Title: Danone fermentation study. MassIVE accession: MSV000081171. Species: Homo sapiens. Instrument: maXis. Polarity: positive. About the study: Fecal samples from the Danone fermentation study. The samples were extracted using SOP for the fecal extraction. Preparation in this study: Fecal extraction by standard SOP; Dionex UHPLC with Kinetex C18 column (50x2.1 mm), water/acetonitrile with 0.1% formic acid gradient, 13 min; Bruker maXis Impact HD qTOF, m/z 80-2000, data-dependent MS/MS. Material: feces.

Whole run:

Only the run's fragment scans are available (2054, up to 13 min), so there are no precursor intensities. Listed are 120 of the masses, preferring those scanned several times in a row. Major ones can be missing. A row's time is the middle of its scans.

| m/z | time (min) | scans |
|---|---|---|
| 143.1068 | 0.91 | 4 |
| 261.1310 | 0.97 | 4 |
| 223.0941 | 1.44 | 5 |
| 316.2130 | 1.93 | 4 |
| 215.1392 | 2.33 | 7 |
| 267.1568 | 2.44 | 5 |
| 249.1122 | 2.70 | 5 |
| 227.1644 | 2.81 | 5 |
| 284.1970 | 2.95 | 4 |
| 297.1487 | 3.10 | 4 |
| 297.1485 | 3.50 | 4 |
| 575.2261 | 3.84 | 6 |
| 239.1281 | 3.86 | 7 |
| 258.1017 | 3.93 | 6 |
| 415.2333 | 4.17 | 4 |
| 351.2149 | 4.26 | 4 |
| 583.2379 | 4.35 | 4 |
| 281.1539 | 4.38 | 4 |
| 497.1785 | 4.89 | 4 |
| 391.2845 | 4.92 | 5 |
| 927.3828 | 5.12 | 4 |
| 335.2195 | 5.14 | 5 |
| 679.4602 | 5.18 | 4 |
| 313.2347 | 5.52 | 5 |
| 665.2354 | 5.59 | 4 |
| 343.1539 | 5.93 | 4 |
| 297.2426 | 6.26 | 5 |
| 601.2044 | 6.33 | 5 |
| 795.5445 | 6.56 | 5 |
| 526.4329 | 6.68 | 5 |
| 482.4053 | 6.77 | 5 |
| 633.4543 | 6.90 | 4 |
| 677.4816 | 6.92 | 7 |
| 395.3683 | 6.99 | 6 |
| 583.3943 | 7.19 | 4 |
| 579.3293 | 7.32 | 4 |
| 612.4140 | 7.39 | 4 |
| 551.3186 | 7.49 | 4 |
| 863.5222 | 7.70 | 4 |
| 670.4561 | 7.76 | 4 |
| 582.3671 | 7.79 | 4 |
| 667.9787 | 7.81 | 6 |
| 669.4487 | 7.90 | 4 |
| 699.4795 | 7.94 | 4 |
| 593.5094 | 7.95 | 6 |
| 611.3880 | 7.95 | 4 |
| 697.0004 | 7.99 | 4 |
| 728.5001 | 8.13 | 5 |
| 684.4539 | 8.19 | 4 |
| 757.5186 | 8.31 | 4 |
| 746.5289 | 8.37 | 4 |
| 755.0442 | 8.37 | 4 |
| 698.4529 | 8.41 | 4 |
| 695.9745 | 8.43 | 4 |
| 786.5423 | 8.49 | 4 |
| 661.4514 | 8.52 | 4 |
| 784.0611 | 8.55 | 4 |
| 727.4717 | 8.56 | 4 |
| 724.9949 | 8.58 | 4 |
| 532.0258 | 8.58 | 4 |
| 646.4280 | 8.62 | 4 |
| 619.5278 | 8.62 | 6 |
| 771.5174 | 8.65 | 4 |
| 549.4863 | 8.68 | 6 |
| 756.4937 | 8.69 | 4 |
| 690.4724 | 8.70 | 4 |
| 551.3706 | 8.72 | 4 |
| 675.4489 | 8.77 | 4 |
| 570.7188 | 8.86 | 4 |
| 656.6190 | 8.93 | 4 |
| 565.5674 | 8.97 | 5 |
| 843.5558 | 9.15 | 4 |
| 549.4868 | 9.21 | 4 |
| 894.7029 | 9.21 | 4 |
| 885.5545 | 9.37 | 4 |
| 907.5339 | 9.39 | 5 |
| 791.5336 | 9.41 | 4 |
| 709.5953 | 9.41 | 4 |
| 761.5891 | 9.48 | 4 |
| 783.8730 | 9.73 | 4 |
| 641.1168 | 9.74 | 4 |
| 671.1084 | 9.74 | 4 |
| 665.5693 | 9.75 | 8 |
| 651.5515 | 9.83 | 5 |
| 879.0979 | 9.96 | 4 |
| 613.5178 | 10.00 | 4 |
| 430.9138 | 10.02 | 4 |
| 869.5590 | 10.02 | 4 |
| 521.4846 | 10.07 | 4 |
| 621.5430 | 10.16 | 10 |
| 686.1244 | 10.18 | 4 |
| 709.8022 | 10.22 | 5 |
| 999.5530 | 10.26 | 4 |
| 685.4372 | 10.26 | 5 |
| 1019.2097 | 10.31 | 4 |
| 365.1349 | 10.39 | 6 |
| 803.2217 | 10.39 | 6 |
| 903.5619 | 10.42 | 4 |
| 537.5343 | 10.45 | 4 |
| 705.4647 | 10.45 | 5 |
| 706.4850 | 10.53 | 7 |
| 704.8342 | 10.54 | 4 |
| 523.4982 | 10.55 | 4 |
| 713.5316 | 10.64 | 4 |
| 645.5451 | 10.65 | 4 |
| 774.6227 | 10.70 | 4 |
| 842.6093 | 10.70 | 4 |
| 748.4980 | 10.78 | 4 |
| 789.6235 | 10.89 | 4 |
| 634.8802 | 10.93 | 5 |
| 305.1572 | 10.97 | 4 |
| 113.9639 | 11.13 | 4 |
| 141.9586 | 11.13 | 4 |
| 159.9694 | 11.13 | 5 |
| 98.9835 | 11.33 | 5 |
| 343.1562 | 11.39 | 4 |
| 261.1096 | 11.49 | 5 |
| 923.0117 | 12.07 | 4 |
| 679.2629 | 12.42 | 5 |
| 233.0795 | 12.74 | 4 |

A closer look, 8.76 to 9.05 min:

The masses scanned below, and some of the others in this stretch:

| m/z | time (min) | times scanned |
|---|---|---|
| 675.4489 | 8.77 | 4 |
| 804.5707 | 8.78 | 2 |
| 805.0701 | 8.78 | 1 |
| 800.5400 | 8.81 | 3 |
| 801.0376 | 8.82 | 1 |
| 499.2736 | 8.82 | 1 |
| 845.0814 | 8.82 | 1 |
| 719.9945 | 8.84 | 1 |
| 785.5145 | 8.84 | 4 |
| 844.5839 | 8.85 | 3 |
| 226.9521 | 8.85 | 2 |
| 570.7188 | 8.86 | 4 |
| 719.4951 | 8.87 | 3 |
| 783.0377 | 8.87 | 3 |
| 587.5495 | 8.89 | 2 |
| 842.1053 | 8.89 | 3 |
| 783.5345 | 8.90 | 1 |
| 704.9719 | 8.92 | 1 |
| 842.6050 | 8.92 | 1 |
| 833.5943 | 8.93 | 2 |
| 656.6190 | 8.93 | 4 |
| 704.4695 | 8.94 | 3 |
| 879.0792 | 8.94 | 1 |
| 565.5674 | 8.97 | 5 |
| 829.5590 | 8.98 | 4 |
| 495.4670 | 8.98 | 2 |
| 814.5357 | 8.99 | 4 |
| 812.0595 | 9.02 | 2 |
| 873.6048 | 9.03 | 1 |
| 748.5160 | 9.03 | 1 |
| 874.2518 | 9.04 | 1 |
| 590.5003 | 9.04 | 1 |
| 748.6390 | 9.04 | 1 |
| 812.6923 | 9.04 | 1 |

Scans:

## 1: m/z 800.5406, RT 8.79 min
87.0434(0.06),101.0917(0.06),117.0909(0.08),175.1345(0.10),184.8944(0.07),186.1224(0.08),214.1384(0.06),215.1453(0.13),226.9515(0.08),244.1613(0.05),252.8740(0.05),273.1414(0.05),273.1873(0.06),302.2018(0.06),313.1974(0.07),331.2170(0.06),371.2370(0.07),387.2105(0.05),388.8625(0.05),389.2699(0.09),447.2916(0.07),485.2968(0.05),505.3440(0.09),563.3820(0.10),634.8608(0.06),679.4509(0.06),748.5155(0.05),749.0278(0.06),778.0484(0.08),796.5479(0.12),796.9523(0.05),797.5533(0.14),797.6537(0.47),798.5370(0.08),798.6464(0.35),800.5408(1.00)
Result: Best ion formula, uncertain: C43H79NO10P+. This scan alone may not settle the call.

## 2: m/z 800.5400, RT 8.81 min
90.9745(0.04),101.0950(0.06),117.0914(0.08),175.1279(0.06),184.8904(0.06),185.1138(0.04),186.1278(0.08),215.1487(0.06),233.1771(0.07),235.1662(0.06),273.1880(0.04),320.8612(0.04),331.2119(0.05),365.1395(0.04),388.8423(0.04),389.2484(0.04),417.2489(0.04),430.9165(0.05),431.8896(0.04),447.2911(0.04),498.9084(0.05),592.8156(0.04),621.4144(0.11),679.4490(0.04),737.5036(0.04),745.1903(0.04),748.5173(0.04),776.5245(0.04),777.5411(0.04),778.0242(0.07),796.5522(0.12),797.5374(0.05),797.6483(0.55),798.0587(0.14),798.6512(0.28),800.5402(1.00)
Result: Best ion formula, uncertain: C43H79NO10P+. This scan alone may not settle the call.

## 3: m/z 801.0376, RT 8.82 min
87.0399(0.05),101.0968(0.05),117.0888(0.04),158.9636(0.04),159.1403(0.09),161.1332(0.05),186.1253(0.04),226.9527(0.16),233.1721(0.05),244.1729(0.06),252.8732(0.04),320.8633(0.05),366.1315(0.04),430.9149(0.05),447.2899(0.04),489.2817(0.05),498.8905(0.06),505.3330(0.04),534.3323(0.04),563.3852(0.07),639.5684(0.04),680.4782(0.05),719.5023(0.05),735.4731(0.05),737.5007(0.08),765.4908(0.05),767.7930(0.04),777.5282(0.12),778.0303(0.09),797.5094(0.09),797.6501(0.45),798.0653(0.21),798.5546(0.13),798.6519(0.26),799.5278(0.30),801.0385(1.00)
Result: Fragments with one fitting formula: 161.1332 C12H17+, 101.0968 C6H13O+. No formula scored well. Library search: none.

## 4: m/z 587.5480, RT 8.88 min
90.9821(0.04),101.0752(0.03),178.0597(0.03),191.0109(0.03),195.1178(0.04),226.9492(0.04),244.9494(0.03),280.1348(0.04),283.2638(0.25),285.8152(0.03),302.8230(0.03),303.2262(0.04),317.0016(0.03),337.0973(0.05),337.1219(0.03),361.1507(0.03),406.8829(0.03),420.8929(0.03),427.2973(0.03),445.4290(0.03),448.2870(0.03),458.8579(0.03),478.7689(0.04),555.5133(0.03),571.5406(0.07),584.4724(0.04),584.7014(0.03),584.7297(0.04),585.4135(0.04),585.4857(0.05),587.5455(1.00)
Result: Best ion formula, uncertain: C36H72N2NaO2+. This ion alone may not settle the call.

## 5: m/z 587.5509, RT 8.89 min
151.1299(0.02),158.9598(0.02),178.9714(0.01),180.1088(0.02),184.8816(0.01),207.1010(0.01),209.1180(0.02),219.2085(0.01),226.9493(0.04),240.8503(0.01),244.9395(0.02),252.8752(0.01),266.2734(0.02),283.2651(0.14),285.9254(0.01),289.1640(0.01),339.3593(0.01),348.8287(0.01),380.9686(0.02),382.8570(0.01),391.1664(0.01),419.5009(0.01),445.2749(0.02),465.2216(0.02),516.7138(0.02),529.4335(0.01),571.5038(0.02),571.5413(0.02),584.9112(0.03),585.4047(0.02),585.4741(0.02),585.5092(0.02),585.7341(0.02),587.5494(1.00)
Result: Best ion formula, uncertain: C36H72N2NaO2+. This ion alone may not settle the call.

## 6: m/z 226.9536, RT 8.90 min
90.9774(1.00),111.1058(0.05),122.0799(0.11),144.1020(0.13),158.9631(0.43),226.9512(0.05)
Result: Likely salt cluster ion.

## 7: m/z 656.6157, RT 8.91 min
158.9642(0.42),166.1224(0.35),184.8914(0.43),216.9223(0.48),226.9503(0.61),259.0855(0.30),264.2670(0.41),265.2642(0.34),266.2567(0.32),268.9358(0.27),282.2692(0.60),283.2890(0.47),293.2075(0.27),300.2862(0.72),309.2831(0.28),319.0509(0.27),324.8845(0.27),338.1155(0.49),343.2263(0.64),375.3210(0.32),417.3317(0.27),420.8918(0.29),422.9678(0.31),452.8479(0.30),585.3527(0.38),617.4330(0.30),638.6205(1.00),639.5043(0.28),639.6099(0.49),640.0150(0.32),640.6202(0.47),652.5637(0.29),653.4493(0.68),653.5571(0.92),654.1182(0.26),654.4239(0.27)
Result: Best ion formula, uncertain: C40H82NO5+. This scan alone may not settle the call.

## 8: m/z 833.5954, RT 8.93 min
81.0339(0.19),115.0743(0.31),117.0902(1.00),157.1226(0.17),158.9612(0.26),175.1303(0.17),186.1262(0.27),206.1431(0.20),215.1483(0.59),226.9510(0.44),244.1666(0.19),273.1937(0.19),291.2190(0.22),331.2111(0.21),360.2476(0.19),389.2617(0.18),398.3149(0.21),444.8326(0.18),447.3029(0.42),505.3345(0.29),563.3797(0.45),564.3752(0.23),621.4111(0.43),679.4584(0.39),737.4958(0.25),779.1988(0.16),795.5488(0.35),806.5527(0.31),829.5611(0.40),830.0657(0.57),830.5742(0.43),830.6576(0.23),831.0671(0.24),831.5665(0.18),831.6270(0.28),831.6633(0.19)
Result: Fragments with one fitting formula: 157.1226 C9H17O2+, 81.0339 C5H5O+. No formula scored well. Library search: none.

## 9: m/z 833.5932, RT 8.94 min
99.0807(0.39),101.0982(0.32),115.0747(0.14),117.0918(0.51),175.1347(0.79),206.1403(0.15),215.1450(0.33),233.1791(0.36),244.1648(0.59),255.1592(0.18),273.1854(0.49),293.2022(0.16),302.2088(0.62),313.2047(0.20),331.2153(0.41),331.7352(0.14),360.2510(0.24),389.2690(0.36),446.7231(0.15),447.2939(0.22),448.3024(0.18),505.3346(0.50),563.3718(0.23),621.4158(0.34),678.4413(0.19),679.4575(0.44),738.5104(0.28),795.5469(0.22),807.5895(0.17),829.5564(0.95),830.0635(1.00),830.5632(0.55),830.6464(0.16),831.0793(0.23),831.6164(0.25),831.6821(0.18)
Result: Fragments with one fitting formula: 117.0918 C6H13O2+, 99.0807 C6H11O+. No formula scored well. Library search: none.

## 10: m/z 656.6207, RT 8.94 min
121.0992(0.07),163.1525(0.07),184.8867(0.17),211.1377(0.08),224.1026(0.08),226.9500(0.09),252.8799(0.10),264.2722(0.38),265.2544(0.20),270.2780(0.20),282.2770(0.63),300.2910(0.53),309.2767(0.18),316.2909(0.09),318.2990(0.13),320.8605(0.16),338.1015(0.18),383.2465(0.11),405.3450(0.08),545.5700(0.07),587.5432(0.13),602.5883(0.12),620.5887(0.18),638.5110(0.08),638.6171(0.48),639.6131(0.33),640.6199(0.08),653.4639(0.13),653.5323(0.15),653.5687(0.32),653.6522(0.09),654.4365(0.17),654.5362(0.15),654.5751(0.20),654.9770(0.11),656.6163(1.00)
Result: Best ion formula, uncertain: C40H82NO5+.

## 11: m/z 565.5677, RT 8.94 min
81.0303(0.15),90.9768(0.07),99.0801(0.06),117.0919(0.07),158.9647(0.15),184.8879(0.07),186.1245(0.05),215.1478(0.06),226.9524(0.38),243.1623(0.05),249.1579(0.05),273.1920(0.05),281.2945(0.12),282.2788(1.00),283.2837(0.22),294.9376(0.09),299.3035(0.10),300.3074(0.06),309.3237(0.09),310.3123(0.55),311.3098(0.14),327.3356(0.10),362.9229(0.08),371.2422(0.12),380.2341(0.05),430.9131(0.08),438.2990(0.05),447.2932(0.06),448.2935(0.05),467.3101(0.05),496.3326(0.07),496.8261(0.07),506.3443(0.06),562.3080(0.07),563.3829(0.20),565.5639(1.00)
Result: Best ion formula, uncertain: C36H73N2O2+. This scan alone may not settle the call.

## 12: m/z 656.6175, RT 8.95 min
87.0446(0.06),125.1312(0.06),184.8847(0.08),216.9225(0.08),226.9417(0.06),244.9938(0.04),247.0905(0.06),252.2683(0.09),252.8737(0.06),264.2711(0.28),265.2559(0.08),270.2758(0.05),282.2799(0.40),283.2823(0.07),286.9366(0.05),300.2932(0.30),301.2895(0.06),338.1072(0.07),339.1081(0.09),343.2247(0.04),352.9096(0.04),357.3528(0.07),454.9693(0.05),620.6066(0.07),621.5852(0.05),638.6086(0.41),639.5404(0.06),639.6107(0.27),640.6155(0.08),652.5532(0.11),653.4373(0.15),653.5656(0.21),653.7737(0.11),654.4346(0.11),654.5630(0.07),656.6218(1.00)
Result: The ion is C40H82NO5+. This scan alone may not settle the call.

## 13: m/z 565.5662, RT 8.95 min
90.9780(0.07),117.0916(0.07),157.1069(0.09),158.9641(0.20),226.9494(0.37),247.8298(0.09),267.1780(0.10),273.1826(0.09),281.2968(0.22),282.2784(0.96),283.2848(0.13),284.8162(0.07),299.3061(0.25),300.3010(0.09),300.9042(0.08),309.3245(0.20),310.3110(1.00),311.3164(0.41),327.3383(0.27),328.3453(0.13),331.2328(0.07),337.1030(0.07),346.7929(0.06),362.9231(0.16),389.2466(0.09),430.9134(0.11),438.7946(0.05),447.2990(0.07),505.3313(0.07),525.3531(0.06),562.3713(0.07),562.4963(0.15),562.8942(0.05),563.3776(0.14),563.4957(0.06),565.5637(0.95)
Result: Likely N-[2-(hexadecanoylamino)ethyl]octadecanamide, CCCCCCCCCCCCCCCCCC(=O)NCCNC(=O)CCCCCCCCCCCCCCC or a close isomer (C36H72N2O2, [M+H]+). Class: Fatty Acyls.
Fragment ions:
  117.0916 = C6H13O2+
  282.2784 = C18H36NO+
  299.3061 = C18H39N2O+
  309.3245 = C20H41N2+
  310.3110 = C20H40NO+
  327.3383 = C20H43N2O+
  565.5637 = precursor

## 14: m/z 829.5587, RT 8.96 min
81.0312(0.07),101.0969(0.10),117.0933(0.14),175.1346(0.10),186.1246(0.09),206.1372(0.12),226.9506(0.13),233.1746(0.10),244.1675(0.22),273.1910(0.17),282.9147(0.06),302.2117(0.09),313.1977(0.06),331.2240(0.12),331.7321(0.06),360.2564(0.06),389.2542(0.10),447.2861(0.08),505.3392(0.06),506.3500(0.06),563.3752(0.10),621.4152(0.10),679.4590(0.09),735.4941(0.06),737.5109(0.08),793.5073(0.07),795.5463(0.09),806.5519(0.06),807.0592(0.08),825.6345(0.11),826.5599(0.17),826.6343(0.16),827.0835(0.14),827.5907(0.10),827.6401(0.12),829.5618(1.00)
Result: Fragments with one fitting formula: 101.0969 C6H13O+. No formula scored well. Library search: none.

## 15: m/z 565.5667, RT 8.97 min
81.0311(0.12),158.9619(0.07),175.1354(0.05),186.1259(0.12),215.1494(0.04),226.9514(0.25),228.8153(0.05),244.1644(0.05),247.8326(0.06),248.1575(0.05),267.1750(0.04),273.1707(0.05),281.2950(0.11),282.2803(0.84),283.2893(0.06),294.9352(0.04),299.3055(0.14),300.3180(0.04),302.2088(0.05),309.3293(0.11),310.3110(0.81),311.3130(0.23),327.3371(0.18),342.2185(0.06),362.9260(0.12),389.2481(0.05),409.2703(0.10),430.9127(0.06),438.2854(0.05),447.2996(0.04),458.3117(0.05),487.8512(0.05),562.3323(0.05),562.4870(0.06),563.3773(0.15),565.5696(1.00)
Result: Likely N-[2-(hexadecanoylamino)ethyl]octadecanamide, CCCCCCCCCCCCCCCCCC(=O)NCCNC(=O)CCCCCCCCCCCCCCC or a close isomer (C36H72N2O2, [M+H]+). This scan alone may not settle the call.
Fragment ions:
  281.2950 = C18H37N2+
  282.2803 = C18H36NO+
  299.3055 = C18H39N2O+
  310.3110 = C20H40NO+
  327.3371 = C20H43N2O+
  565.5696 = precursor

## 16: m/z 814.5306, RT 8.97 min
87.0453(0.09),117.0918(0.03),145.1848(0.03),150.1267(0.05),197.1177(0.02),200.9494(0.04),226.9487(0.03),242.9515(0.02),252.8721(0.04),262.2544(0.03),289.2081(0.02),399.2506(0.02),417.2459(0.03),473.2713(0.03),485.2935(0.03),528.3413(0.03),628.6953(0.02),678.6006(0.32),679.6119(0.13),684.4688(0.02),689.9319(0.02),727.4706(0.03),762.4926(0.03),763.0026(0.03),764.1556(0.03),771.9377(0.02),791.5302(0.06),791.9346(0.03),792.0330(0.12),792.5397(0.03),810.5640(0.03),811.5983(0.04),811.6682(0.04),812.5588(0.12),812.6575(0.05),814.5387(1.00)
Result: Fragments with one fitting formula: 150.1267 C10H16N+, 117.0918 C6H13O2+. No formula scored well. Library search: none.

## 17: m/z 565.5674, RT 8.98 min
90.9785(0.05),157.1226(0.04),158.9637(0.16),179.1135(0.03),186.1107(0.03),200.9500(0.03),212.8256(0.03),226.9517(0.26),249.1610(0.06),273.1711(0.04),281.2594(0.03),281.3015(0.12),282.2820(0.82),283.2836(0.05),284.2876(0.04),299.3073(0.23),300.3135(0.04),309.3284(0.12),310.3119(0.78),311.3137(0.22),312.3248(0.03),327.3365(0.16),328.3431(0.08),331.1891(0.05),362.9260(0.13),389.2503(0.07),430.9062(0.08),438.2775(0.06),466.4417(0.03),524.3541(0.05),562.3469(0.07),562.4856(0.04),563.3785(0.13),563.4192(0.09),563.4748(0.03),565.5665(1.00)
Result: Likely formula C36H72N2O2 ([M+H]+, ion C36H73N2O2+).

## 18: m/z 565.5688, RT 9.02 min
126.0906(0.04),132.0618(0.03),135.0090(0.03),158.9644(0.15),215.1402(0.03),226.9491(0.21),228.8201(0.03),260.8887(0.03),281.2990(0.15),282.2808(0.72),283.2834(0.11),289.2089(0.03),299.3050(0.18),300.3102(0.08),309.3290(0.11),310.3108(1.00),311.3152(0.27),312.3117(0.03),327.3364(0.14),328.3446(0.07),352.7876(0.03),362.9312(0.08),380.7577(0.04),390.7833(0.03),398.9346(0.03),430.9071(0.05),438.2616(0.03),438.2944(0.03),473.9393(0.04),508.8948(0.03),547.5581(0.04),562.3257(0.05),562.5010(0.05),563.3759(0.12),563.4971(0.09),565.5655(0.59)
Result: The ion is C36H73N2O2+. This scan alone may not settle the call.

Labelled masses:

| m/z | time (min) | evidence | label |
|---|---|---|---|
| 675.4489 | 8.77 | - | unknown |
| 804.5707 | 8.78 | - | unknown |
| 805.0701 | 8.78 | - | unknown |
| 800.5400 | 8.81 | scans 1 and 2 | tentatively C43H79NO10P+ |
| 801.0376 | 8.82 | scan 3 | unknown |
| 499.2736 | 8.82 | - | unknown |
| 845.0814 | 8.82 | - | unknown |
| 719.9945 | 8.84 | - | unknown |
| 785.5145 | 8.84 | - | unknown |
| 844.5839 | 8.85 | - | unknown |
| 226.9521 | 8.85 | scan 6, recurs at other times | probably a salt cluster ion (perhaps background, or a peak's tail) |
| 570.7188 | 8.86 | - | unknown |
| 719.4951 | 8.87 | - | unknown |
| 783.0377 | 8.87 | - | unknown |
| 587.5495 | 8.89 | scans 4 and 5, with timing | probably [M+Na]+ of the molecule that gives 565.5674 (likely N-[2-(hexadecanoylamino)ethyl]octadecanamide or an isomer), usually a lab contaminant |
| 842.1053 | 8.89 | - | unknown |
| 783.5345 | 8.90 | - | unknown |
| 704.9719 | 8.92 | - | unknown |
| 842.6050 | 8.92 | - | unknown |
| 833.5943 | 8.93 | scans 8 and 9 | unknown |
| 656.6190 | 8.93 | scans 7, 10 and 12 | tentatively C40H82NO5+ |
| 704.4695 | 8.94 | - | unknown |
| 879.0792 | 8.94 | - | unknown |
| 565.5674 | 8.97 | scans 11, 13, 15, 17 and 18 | likely N-[2-(hexadecanoylamino)ethyl]octadecanamide or an isomer, C36H72N2O2 [M+H]+, usually a lab contaminant |
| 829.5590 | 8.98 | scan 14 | unknown |
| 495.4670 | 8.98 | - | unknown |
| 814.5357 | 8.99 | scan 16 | unknown |
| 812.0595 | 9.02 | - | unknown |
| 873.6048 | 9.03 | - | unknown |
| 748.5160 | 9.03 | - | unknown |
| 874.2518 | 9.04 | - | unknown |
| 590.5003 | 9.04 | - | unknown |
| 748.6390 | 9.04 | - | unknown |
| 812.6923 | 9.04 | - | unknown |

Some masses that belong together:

- At 8.97 min, 2 masses probably come from one molecule, likely N-[2-(hexadecanoylamino)ethyl]octadecanamide or an isomer (C36H72N2O2), usually a lab contaminant: 565.5674 [M+H]+ and 587.5495 [M+Na]+.